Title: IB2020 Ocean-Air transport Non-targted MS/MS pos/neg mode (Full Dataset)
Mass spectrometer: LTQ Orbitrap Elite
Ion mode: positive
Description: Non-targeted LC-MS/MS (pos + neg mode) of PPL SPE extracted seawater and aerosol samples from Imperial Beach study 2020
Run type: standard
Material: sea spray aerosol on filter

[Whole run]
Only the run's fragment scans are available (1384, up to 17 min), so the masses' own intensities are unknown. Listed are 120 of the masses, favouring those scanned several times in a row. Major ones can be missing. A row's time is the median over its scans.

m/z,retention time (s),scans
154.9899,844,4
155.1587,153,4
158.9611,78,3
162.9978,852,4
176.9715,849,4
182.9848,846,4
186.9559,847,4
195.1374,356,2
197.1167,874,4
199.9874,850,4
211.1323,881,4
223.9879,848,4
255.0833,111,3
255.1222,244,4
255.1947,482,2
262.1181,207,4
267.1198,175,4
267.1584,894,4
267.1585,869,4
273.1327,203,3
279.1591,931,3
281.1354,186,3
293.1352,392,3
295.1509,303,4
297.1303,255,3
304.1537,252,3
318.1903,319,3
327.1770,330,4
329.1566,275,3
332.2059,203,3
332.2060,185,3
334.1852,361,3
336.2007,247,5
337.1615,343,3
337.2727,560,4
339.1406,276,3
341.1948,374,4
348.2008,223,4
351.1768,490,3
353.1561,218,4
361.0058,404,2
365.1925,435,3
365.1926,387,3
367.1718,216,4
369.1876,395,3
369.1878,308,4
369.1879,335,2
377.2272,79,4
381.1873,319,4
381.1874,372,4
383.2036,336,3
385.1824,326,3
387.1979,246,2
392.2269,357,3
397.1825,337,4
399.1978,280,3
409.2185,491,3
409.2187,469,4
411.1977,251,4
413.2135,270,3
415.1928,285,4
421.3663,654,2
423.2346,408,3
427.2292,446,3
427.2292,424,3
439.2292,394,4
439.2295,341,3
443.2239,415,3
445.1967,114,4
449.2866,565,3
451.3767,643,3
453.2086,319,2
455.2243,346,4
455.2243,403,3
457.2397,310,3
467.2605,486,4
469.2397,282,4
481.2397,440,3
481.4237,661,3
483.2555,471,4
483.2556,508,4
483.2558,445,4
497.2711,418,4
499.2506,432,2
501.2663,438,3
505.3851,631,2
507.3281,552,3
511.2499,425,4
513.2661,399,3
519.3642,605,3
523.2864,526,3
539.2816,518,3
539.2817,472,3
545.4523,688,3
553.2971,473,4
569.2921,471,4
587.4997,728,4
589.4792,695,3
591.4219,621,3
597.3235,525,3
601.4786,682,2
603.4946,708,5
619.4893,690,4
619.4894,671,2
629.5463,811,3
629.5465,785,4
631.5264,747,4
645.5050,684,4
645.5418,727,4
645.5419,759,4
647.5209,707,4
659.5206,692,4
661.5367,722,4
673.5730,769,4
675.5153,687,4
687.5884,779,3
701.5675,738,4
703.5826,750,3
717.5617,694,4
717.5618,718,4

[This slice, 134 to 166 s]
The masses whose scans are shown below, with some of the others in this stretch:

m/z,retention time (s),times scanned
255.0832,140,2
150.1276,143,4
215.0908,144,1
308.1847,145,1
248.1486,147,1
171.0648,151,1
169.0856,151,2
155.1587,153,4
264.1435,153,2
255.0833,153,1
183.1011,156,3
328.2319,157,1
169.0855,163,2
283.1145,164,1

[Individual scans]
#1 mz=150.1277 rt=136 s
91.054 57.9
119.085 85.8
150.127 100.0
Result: The ion is C10H16N+. Likely class: Benzene and substituted derivatives.
Peak assignments:
  m/z 150.127 C10H16N+ (precursor)
  m/z 119.085 C9H11+ (loss of CH5N)
  m/z 91.054 C7H7+ (loss of C3H9N)

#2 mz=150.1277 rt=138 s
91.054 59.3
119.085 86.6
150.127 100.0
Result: The ion is C10H16N+.
Peak assignments:
  m/z 150.127 C10H16N+ (precursor)
  m/z 119.085 C9H11+ (loss of CH5N)
  m/z 91.054 C7H7+ (loss of C3H9N)

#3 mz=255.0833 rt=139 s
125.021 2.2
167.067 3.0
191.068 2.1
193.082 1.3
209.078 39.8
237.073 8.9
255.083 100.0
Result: C10H16NaO6+; most likely C10H16O6 as [M+Na]+. No structure assigned.
Peak assignments:
  m/z 255.083 C10H16NaO6+ (precursor)
  m/z 237.073 C10H14NaO5+ (loss of H2O)
  m/z 209.078 C9H14NaO4+ (loss of CH2O2)
  m/z 191.068 C9H12NaO3+ (loss of CH2O2 + H2O)
  m/z 167.067 C7H12NaO3+ (loss of C3H4O3)
  m/z 125.021 C4H6NaO3+

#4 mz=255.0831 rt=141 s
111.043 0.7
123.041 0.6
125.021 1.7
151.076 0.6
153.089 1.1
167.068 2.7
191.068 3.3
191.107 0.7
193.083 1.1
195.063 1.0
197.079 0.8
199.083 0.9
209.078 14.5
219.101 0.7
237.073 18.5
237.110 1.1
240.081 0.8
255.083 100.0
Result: C10H16NaO6+; most likely C10H16O6 as [M+Na]+. No structure assigned.
Peak assignments:
  m/z 255.083 C10H16NaO6+ (precursor)
  m/z 237.073 C10H14NaO5+ (loss of H2O)
  m/z 209.078 C9H14NaO4+ (loss of CH2O2)
  m/z 195.063 C8H12NaO4+ (loss of C2H4O2)
  m/z 193.083 C9H14NaO3+ (loss of CH2O3)
  m/z 191.068 C9H12NaO3+ (loss of CH2O2 + H2O)
  m/z 167.068 C7H12NaO3+ (loss of C3H4O3)
  m/z 153.089 C7H14NaO2+
  m/z 125.021 C4H6NaO3+

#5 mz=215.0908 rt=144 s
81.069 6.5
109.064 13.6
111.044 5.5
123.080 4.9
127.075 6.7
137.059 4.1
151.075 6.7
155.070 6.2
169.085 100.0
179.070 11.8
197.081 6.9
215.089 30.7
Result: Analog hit: 4,6,8-trihydroxy-3-methyl-3,4-dihydroisochromen-1-one | CC1OC(=O)c2c(O)cc(O)cc2C1O | [M+H]+ | delta +4.0313 | +H4. Formula C10H14O5, [M+H]+. The formula is firmer than the structure.
Peak assignments:
  m/z 215.089 C10H15O5+ (precursor)
  m/z 197.081 C10H13O4+ (loss of H2O)
  m/z 179.070 C10H11O3+ (loss of 2 H2O)
  m/z 169.085 C9H13O3+ (loss of CH2O2)
  m/z 155.070 C8H11O3+ (loss of C2H4O2)
  m/z 151.075 C9H11O2+ (loss of CH2O2 + H2O)
  m/z 137.059 C8H9O2+ (loss of C2H6O3)
  m/z 127.075 C7H11O2+ (loss of C3H4O3)
  m/z 109.064 C7H9O+
  m/z 81.069 C6H9+

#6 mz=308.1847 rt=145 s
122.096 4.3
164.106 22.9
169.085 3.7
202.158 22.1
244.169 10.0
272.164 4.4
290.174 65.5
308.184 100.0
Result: C17H26NO4+; most likely C17H25NO4 as [M+H]+. No structure assigned.
Peak assignments:
  m/z 308.184 C17H26NO4+ (precursor)
  m/z 290.174 C17H24NO3+ (loss of H2O)
  m/z 272.164 C17H22NO2+ (loss of 2 H2O)
  m/z 244.169 C16H22NO+ (loss of CH2O2 + H2O)
  m/z 202.158 C14H20N+
  m/z 169.085 C9H13O3+
  m/z 164.106 C10H14NO+
  m/z 122.096 C8H12N+

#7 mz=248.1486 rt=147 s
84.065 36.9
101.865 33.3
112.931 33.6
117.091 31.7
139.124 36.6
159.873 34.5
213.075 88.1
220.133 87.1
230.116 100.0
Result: The ion is C11H22NO5+. This scan alone may not settle the call.

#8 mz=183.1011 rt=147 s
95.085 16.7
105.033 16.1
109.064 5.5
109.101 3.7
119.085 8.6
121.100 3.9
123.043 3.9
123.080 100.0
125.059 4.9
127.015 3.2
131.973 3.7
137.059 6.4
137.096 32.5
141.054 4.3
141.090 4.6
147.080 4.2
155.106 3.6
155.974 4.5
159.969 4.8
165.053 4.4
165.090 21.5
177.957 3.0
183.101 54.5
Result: C10H15O3+; most likely C10H14O3 as [M+H]+. No structure assigned.
Peak assignments:
  m/z 183.101 C10H15O3+ (precursor)
  m/z 165.090 C10H13O2+ (loss of H2O)
  m/z 147.080 C10H11O+ (loss of 2 H2O)
  m/z 141.090 C8H13O2+ (loss of C2H2O)
  m/z 141.054 C7H9O3+ (loss of C3H6)
  m/z 137.096 C9H13O+ (loss of CH2O2)
  m/z 137.059 C8H9O2+ (loss of C2H6O)
  m/z 125.059 C7H9O2+ (loss of C3H6O)
  m/z 119.085 C9H11+ (loss of CH2O2 + H2O)
  m/z 109.064 C7H9O+ (loss of C3H6O2)
  m/z 105.033 C7H5O+
  m/z 95.085 C7H11+ (loss of C3H4O3)

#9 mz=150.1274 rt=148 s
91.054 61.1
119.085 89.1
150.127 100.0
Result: The ion is C10H16N+.
Peak assignments:
  m/z 150.127 C10H16N+ (precursor)
  m/z 119.085 C9H11+ (loss of CH5N)
  m/z 91.054 C7H7+ (loss of C3H9N)

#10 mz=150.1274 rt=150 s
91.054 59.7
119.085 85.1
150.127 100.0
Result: The ion is C10H16N+.
Peak assignments:
  m/z 150.127 C10H16N+ (precursor)
  m/z 119.085 C9H11+ (loss of CH5N)
  m/z 91.054 C7H7+ (loss of C3H9N)

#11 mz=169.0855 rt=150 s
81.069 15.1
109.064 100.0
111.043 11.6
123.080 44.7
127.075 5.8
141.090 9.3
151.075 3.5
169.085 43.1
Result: The ion is C9H13O3+.
Peak assignments:
  m/z 169.085 C9H13O3+ (precursor)
  m/z 141.090 C8H13O2+ (loss of CO)
  m/z 127.075 C7H11O2+ (loss of C2H2O)
  m/z 111.043 C6H7O2+ (loss of C3H6O)
  m/z 109.064 C7H9O+ (loss of C2H4O2)
  m/z 81.069 C6H9+ (loss of C3H4O3)

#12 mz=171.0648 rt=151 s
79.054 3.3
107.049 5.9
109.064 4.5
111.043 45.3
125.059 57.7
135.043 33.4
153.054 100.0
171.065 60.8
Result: C8H11O4+; most likely C8H10O4 as [M+H]+. No structure assigned.
Peak assignments:
  m/z 171.065 C8H11O4+ (precursor)
  m/z 153.054 C8H9O3+ (loss of H2O)
  m/z 135.043 C8H7O2+ (loss of 2 H2O)
  m/z 125.059 C7H9O2+ (loss of CH2O2)
  m/z 111.043 C6H7O2+ (loss of C2H4O2)
  m/z 109.064 C7H9O+ (loss of CH2O3)
  m/z 107.049 C7H7O+ (loss of CH2O2 + H2O)

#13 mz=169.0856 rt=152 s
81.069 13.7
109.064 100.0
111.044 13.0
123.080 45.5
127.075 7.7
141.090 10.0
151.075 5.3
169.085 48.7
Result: The ion is C9H13O3+.
Peak assignments:
  m/z 169.085 C9H13O3+ (precursor)
  m/z 151.075 C9H11O2+ (loss of H2O)
  m/z 141.090 C8H13O2+ (loss of CO)
  m/z 127.075 C7H11O2+ (loss of C2H2O)
  m/z 111.044 C6H7O2+ (loss of C3H6O)
  m/z 109.064 C7H9O+ (loss of C2H4O2)
  m/z 81.069 C6H9+ (loss of C3H4O3)

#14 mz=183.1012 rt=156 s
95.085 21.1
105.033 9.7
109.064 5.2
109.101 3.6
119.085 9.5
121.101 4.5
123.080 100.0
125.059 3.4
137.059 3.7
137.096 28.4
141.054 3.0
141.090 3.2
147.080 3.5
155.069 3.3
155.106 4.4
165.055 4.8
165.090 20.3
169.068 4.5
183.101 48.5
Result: The ion is C10H15O3+.
Peak assignments:
  m/z 183.101 C10H15O3+ (precursor)
  m/z 165.090 C10H13O2+ (loss of H2O)
  m/z 155.106 C9H15O2+ (loss of CO)
  m/z 137.096 C9H13O+ (loss of CH2O2)
  m/z 121.101 C9H13+ (loss of CH2O3)
  m/z 119.085 C9H11+ (loss of CH2O2 + H2O)
  m/z 109.064 C7H9O+ (loss of C3H6O2)
  m/z 105.033 C7H5O+
  m/z 95.085 C7H11+ (loss of C3H4O3)

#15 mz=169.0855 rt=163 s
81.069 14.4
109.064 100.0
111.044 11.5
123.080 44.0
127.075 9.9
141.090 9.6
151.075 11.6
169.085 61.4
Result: C9H13O3+; most likely C9H12O3 as [M+H]+. No structure assigned.
Peak assignments:
  m/z 169.085 C9H13O3+ (precursor)
  m/z 151.075 C9H11O2+ (loss of H2O)
  m/z 141.090 C8H13O2+ (loss of CO)
  m/z 127.075 C7H11O2+ (loss of C2H2O)
  m/z 111.044 C6H7O2+ (loss of C3H6O)
  m/z 109.064 C7H9O+ (loss of C2H4O2)
  m/z 81.069 C6H9+ (loss of C3H4O3)
Chance of each structure for C9H12O3 [M+H]+:
  3-methyl-2-(3-oxobutyl)-2H-furan-5-one, CC(=O)CCC1OC(=O)C=C1C (0.07)
  3,5-dimethyl-5-(2-oxopropyl)furan-2-one, CC(=O)CC1(C)C=C(C)C(=O)O1 (0.04)
  8-oxaspiro[4.5]decane-7,9-dione, O=C1CC2(CCCC2)CC(=O)O1 (0.03)
  none of these (0.86)

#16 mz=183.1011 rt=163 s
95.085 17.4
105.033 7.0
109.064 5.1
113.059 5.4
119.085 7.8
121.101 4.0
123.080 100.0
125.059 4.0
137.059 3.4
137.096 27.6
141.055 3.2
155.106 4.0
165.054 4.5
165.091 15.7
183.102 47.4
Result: C10H15O3+; most likely C10H14O3 as [M+H]+. No structure assigned.
Peak assignments:
  m/z 183.102 C10H15O3+ (precursor)
  m/z 165.091 C10H13O2+ (loss of H2O)
  m/z 155.106 C9H15O2+ (loss of CO)
  m/z 137.096 C9H13O+ (loss of CH2O2)
  m/z 125.059 C7H9O2+ (loss of C3H6O)
  m/z 119.085 C9H11+ (loss of CH2O2 + H2O)
  m/z 113.059 C6H9O2+ (loss of C4H6O)
  m/z 109.064 C7H9O+ (loss of C3H6O2)
  m/z 105.033 C7H5O+
  m/z 95.085 C7H11+ (loss of C3H4O3)

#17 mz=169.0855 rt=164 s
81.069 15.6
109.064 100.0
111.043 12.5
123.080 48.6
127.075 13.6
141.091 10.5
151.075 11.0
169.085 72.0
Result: C9H13O3+; most likely C9H12O3 as [M+H]+. No structure assigned.
Peak assignments:
  m/z 169.085 C9H13O3+ (precursor)
  m/z 151.075 C9H11O2+ (loss of H2O)
  m/z 141.091 C8H13O2+ (loss of CO)
  m/z 127.075 C7H11O2+ (loss of C2H2O)
  m/z 111.043 C6H7O2+ (loss of C3H6O)
  m/z 109.064 C7H9O+ (loss of C2H4O2)
  m/z 81.069 C6H9+ (loss of C3H4O3)
Chance of each structure for C9H12O3 [M+H]+:
  3-methyl-2-(3-oxobutyl)-2H-furan-5-one, CC(=O)CCC1OC(=O)C=C1C (0.07)
  3,5-dimethyl-5-(2-oxopropyl)furan-2-one, CC(=O)CC1(C)C=C(C)C(=O)O1 (0.04)
  8-oxaspiro[4.5]decane-7,9-dione, O=C1CC2(CCCC2)CC(=O)O1 (0.03)
  none of these (0.86)

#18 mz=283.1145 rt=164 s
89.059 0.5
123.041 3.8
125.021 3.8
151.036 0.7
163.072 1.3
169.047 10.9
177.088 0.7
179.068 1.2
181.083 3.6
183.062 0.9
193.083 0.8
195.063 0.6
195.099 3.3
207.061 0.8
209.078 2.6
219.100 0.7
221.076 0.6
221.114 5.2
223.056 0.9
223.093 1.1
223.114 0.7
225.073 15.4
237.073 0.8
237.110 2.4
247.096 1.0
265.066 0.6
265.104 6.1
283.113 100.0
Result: C12H20NaO6+; most likely C12H20O6 as [M+Na]+. No structure assigned.
Peak assignments:
  m/z 283.113 C12H20NaO6+ (precursor)
  m/z 265.104 C12H18NaO5+ (loss of H2O)
  m/z 237.110 C11H18NaO4+ (loss of CH2O2)
  m/z 237.073 C10H14NaO5+ (loss of C2H6O)
  m/z 225.073 C9H14NaO5+ (loss of C3H6O)
  m/z 223.093 C10H16NaO4+ (loss of C2H4O2)
  m/z 223.056 C9H12NaO5+ (loss of C3H8O)
  m/z 221.114 C11H18NaO3+ (loss of CH2O3)
  m/z 219.100 C11H16NaO3+ (loss of CH2O2 + H2O)
  m/z 209.078 C9H14NaO4+ (loss of C3H6O2)
  m/z 207.061 C9H12NaO4+ (loss of C3H8O2)
  m/z 195.099 C9H16NaO3+ (loss of C3H4O3)
  m/z 193.083 C9H14NaO3+ (loss of C3H6O3)
  m/z 183.062 C7H12NaO4+
  m/z 181.083 C8H14NaO3+
  m/z 179.068 C8H12NaO3+
  m/z 177.088 C9H14NaO2+
  m/z 169.047 C6H10NaO4+
  m/z 163.072 C8H12NaO2+
  m/z 151.036 C6H8NaO3+
  m/z 125.021 C4H6NaO3+

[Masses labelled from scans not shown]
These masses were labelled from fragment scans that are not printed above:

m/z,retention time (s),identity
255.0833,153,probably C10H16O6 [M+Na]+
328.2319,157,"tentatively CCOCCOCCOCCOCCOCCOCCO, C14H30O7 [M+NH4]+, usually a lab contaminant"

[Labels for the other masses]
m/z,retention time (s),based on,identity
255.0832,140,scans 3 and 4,probably C10H16O6 [M+Na]+
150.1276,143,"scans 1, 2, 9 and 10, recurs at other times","C10H16N+ (perhaps background, or a peak's tail)"
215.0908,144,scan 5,probably C10H14O5 [M+H]+
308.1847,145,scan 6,probably C17H25NO4 [M+H]+
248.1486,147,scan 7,probably C11H22NO5+
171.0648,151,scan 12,probably C8H10O4 [M+H]+
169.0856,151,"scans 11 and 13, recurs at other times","C9H13O3+ (perhaps background, or a peak's tail)"
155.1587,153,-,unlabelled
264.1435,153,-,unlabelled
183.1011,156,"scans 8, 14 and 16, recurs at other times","probably C10H14O3 [M+H]+ (perhaps background, or a peak's tail)"
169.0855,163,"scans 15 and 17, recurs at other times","probably C9H12O3 [M+H]+ (perhaps background, or a peak's tail)"
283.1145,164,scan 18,probably C12H20O6 [M+Na]+